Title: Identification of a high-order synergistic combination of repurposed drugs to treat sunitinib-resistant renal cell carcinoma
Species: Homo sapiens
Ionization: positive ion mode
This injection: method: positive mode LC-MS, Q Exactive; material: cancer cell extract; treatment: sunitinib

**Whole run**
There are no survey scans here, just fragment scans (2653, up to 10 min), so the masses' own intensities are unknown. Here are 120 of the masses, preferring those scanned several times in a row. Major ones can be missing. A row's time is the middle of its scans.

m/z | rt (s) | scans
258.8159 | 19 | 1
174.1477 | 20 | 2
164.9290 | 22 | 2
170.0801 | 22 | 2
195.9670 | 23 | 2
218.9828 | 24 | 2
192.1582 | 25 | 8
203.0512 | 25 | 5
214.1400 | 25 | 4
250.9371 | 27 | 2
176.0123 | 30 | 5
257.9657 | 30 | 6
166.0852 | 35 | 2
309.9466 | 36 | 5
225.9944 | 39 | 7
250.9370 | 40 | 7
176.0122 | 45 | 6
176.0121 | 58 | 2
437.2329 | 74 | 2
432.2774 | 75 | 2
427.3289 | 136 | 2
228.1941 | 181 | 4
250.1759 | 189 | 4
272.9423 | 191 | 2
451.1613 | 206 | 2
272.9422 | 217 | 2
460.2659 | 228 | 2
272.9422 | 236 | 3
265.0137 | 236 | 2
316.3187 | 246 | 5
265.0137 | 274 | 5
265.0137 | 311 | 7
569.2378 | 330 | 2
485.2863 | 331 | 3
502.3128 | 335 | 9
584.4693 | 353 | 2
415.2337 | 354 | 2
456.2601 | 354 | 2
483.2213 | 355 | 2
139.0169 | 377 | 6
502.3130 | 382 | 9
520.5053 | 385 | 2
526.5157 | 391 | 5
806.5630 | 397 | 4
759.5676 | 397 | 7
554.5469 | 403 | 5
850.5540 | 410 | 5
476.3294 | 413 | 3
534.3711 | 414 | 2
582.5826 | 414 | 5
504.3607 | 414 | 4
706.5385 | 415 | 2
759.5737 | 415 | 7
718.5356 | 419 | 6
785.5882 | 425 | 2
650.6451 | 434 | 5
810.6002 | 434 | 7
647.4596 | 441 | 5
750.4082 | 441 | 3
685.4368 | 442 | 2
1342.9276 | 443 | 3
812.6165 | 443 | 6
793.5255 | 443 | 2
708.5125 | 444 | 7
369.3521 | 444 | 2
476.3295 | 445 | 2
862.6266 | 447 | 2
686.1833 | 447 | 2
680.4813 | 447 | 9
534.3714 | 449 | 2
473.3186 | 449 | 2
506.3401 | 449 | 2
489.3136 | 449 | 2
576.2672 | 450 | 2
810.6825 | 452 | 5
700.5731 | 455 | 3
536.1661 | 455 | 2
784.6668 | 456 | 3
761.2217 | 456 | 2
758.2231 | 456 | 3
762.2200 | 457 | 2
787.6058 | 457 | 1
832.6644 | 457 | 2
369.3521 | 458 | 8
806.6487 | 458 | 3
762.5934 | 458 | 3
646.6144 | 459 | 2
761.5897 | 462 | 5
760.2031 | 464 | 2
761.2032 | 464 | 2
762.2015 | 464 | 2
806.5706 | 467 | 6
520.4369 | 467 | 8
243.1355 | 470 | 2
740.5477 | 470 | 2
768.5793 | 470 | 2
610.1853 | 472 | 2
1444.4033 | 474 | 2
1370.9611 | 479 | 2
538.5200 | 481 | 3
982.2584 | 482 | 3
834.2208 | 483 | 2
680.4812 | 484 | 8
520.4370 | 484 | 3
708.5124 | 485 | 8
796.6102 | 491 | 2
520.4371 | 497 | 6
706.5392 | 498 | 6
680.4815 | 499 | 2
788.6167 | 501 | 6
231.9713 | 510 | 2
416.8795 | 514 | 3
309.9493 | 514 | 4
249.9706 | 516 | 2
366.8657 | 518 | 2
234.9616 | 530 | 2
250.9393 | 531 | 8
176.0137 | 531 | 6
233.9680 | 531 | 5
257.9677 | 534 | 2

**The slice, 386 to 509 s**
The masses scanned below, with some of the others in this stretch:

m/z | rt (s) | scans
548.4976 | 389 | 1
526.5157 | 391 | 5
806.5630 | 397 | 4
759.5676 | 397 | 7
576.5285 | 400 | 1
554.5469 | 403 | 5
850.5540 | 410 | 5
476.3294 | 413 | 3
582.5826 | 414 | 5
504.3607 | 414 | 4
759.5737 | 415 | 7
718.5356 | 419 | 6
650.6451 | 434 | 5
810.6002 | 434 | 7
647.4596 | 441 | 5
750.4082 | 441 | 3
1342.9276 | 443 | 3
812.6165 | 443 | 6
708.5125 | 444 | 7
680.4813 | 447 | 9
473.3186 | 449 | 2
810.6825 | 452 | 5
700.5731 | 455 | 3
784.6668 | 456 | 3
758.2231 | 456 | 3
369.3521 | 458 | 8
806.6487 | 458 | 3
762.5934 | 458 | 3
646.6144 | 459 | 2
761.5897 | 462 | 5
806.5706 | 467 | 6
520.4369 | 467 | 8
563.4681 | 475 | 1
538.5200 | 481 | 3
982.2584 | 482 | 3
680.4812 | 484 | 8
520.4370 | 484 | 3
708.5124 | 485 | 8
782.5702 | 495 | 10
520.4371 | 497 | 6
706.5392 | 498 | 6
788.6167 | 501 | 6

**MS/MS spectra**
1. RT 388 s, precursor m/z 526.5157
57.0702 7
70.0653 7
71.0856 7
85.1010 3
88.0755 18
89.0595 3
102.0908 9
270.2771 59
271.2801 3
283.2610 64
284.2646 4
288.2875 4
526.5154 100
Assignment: Ion formula C33H68NO3+; adduct and structure open.

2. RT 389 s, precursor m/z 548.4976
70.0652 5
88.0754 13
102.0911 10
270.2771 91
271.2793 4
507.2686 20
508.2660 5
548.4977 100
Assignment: Ion formula C33H67NNaO3+; adduct and structure open. Another ion of the same compound would help confirm this.

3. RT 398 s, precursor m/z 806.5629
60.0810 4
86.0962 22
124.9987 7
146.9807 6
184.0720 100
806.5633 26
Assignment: Peaks explained: 184.0720 C5H15NO4P+, 86.0962 C5H12N+. Ion formula C42H81NO11P+; adduct and structure open. Likely class: Glycerophospholipids.

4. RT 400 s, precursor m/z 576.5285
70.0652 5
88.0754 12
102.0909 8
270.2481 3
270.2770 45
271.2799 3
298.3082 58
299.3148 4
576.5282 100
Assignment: Ion formula C35H71NNaO3+; adduct and structure open. Another ion of the same compound would help confirm this.

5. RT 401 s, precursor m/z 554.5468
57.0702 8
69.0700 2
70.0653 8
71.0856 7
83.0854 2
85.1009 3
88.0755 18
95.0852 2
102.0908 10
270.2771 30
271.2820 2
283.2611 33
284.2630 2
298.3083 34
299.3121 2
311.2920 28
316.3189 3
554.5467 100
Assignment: Ion formula C35H72NO3+; adduct and structure open.

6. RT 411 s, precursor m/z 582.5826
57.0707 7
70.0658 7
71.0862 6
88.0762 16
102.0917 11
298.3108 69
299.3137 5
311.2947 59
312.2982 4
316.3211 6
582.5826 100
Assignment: Ion formula C37H76NO3+; adduct and structure open.

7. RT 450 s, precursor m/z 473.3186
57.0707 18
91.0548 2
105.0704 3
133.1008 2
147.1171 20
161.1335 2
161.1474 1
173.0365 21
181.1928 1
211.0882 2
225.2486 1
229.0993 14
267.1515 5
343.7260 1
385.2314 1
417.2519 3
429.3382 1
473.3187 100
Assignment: Assigned product ions: 417.2519 C25H38O3P+, 173.0365 C7H10O3P+, 161.1335 C12H17+, 147.1171 C11H15+, 105.0704 C8H9+, 57.0707 C4H9+. Likely formula C29H45O3P ([M+H]+, ion C29H46O3P+). Likely class: Benzene and substituted derivatives.

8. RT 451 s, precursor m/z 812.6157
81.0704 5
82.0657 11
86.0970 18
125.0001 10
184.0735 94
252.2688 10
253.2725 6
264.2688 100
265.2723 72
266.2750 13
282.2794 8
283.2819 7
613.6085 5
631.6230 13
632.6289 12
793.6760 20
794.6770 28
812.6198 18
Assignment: phosphatidylcholine; PC 38:3; C46H86NO8P; [M+H]+.

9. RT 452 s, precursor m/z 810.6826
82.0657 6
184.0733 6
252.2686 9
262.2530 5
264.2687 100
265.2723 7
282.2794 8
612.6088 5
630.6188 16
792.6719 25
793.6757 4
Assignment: Assigned product ions: 792.6719 C48H90NO7+, 630.6188 C42H80NO2+, 282.2794 C18H36NO+, 264.2687 C18H34N+, 252.2686 C17H34N+, 82.0657 C5H8N+. hexosylceramide; HexCer 18:1;O2/24:1; C48H91NO8; [M+H]+.

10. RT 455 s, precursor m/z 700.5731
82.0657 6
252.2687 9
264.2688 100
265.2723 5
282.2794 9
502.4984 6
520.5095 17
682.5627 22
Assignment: The fragments point to hexosylceramide: HexCer 18:1;O2/16:0, C40H77NO8, [M+H]+.

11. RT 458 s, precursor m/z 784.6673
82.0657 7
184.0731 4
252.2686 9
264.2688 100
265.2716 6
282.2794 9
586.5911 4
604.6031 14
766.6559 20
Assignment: Fragment formulas: 766.6559 C46H88NO7+, 604.6031 C40H78NO2+, 282.2794 C18H36NO+, 264.2688 C18H34N+, 252.2686 C17H34N+, 82.0657 C5H8N+. Fragments are those of a hexosylceramide. Mass fits HexCer 18:1;O2/22:0, C46H89NO8, as [M+H]+.

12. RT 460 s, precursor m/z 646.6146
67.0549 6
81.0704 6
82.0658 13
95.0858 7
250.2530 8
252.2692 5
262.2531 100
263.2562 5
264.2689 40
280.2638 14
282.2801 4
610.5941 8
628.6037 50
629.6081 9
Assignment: Peaks explained: 628.6037 C42H78NO2+, 264.2689 C18H34N+, 262.2531 C18H32N+. Level 3: Cer 42:3;O2 | C42H79NO3 | [M+H]+.

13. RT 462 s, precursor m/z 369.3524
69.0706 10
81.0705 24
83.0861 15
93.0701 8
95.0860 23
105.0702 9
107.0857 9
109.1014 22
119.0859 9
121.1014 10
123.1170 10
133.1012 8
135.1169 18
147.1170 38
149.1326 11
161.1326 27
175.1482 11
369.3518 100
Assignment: Ion formula C27H45+; adduct and structure open.

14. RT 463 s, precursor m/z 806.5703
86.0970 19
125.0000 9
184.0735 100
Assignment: Assigned product ions: 184.0735 C5H15NO4P+, 125.0000 C2H6O4P+, 86.0970 C5H12N+. [M+H]+ of PC 38:6, C46H80NO8P (rule-based lipid annotation).

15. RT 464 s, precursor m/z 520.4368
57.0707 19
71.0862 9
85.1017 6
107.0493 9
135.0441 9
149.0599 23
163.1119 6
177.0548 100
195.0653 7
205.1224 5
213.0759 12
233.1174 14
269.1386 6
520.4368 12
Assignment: Likely formula C32H54O4 ([M+NH4]+, ion C32H58NO4+).

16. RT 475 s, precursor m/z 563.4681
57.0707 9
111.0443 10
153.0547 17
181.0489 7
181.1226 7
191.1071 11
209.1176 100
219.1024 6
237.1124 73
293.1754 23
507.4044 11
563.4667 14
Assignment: Likely formula C35H62O5 ([M+H]+, ion C35H63O5+).

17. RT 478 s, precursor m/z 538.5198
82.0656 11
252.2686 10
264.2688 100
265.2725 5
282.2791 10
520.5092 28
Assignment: Peaks explained: 520.5092 C34H66NO2+, 282.2791 C18H36NO+, 264.2688 C18H34N+, 252.2686 C17H34N+, 82.0656 C5H8N+. [M+H]+ of Cer 18:1;O2/16:0, C34H67NO3 (rule-based lipid annotation).

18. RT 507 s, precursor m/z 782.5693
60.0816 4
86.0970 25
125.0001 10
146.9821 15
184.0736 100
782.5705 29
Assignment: Ion formula C42H82NNaO8P+; adduct and structure open. Likely class: Glycerophospholipids.

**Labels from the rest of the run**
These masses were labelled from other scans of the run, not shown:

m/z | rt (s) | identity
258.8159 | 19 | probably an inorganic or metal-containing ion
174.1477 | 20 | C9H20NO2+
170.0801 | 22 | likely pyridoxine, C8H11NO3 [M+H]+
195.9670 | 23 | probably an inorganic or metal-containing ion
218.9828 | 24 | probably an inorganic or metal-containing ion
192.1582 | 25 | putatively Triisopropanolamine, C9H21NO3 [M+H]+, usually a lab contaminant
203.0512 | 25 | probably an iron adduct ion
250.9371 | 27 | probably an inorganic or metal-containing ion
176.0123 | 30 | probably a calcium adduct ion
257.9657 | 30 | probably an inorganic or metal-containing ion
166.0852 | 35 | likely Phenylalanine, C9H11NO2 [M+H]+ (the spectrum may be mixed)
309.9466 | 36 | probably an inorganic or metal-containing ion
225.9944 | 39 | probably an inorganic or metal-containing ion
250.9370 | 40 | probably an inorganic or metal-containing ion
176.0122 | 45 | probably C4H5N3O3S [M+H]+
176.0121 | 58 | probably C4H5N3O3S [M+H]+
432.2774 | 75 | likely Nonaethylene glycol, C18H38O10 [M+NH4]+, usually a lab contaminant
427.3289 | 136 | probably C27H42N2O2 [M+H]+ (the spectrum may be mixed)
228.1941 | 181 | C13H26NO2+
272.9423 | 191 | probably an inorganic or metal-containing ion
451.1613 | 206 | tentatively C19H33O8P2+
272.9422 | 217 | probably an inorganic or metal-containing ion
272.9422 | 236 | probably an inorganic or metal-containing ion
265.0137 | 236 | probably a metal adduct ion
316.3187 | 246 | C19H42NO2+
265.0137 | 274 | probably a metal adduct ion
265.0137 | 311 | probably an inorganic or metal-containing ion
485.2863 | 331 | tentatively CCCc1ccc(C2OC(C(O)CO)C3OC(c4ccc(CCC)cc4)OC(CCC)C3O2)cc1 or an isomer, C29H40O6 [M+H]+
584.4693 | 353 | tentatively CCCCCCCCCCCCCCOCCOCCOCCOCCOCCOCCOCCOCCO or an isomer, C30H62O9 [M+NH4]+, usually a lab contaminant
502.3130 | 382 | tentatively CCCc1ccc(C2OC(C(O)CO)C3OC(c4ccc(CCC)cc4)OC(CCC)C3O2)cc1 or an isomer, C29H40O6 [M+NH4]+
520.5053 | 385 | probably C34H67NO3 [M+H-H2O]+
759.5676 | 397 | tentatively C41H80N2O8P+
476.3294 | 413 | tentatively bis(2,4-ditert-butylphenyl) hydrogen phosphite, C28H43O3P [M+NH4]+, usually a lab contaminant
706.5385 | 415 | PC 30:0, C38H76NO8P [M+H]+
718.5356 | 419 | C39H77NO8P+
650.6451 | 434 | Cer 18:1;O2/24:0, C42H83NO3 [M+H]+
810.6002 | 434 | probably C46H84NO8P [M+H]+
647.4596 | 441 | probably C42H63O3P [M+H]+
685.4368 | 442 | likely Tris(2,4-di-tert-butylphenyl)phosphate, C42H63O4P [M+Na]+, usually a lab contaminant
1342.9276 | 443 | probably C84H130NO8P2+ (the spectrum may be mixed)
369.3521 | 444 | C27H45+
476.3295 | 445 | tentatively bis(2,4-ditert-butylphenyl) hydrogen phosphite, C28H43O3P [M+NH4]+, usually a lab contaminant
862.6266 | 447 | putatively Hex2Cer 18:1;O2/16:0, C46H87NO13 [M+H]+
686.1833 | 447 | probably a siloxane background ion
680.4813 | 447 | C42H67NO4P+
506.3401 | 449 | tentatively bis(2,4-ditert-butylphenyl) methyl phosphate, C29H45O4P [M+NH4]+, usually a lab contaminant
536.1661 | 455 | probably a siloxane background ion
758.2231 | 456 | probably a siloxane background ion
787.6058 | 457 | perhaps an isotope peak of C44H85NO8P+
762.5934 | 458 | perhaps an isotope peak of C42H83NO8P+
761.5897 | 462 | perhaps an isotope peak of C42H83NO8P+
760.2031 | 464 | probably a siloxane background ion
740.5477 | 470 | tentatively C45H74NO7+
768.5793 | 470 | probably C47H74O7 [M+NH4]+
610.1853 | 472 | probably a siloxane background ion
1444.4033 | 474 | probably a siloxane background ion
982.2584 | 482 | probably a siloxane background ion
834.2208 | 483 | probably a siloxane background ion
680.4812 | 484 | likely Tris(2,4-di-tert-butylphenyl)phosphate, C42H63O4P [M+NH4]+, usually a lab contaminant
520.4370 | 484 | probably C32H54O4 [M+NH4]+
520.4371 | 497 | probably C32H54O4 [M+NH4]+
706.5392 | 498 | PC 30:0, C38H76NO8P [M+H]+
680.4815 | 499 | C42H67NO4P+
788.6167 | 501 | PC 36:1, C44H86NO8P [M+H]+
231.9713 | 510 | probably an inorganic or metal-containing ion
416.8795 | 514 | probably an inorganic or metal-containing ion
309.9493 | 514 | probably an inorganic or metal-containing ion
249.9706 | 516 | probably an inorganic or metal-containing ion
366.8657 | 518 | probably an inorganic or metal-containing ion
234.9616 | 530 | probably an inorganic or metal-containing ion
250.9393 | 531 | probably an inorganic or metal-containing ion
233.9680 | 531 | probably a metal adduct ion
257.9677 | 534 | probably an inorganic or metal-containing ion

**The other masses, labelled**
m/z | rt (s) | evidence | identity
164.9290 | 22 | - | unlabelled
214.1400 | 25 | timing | probably [M+Na]+ of the molecule that gives 192.1582 (putatively Triisopropanolamine), usually a lab contaminant
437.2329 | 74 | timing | probably [M+Na]+ of the molecule that gives 432.2774 (likely Nonaethylene glycol), usually a lab contaminant
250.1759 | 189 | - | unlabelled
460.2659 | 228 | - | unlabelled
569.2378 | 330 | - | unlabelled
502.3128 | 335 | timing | probably [M+NH4]+ of the molecule that gives 485.2863 (C29H40O6)
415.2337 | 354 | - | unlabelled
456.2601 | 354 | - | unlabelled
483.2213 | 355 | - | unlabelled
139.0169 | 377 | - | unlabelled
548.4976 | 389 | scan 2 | probably C33H67NNaO3+
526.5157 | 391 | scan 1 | C33H68NO3+
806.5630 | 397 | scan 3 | C42H81NO11P+
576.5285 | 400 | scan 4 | probably C35H71NNaO3+
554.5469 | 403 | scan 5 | C35H72NO3+
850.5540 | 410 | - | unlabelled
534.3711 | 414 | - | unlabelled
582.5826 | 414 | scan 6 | C37H76NO3+
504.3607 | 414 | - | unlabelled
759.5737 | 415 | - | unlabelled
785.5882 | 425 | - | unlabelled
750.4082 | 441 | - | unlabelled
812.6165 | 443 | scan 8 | PC 38:3, C46H86NO8P [M+H]+
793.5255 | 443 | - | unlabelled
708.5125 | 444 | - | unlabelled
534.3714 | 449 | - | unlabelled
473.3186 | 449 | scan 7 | probably C29H45O3P [M+H]+
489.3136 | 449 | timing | probably [M+H]+ of the molecule that gives 506.3401 (tentatively bis(2,4-ditert-butylphenyl) methyl phosphate), usually a lab contaminant
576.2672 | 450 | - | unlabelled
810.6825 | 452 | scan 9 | HexCer 18:1;O2/24:1, C48H91NO8 [M+H]+
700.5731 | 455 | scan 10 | HexCer 18:1;O2/16:0, C40H77NO8 [M+H]+
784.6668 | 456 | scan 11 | HexCer 18:1;O2/22:0, C46H89NO8 [M+H]+
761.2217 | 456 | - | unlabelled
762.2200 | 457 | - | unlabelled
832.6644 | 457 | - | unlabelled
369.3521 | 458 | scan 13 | C27H45+
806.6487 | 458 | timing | probably [M+Na]+ of the molecule that gives 784.6668 (HexCer 18:1;O2/22:0)
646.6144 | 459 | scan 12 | Cer 42:3;O2, C42H79NO3 [M+H]+
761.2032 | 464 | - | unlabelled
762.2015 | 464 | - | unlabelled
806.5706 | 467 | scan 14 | PC 38:6, C46H80NO8P [M+H]+
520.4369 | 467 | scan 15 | probably C32H54O4 [M+NH4]+
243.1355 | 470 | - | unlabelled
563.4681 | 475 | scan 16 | probably C35H62O5 [M+H]+
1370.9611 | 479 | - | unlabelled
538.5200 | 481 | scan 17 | Cer 18:1;O2/16:0, C34H67NO3 [M+H]+
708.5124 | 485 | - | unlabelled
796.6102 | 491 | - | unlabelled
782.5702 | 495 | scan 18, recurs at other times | C42H82NNaO8P+ (perhaps background, or a peak's tail)
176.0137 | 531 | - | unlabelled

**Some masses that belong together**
- At 25 s, 2 masses probably come from one molecule, putatively Triisopropanolamine (C9H21NO3), usually a lab contaminant: 192.1582 [M+H]+ and 214.1400 [M+Na]+.
- At 75 s, 2 masses probably come from one molecule, likely Nonaethylene glycol (C18H38O10), usually a lab contaminant: 432.2774 [M+NH4]+ and 437.2329 [M+Na]+.
- At 331 s, 2 masses probably come from one molecule, tentatively CCCc1ccc(C2OC(C(O)CO)C3OC(c4ccc(CCC)cc4)OC(CCC)C3O2)cc1 or an isomer (C29H40O6): 485.2863 [M+H]+ and 502.3128 [M+NH4]+.
- At 449 s, 2 masses probably come from one molecule, tentatively bis(2,4-ditert-butylphenyl) methyl phosphate (C29H45O4P), usually a lab contaminant: 506.3401 [M+NH4]+ and 489.3136 [M+H]+.
- At 456 s, 2 masses probably come from one molecule, HexCer 18:1;O2/22:0 (C46H89NO8): 784.6668 [M+H]+ and 806.6487 [M+Na]+.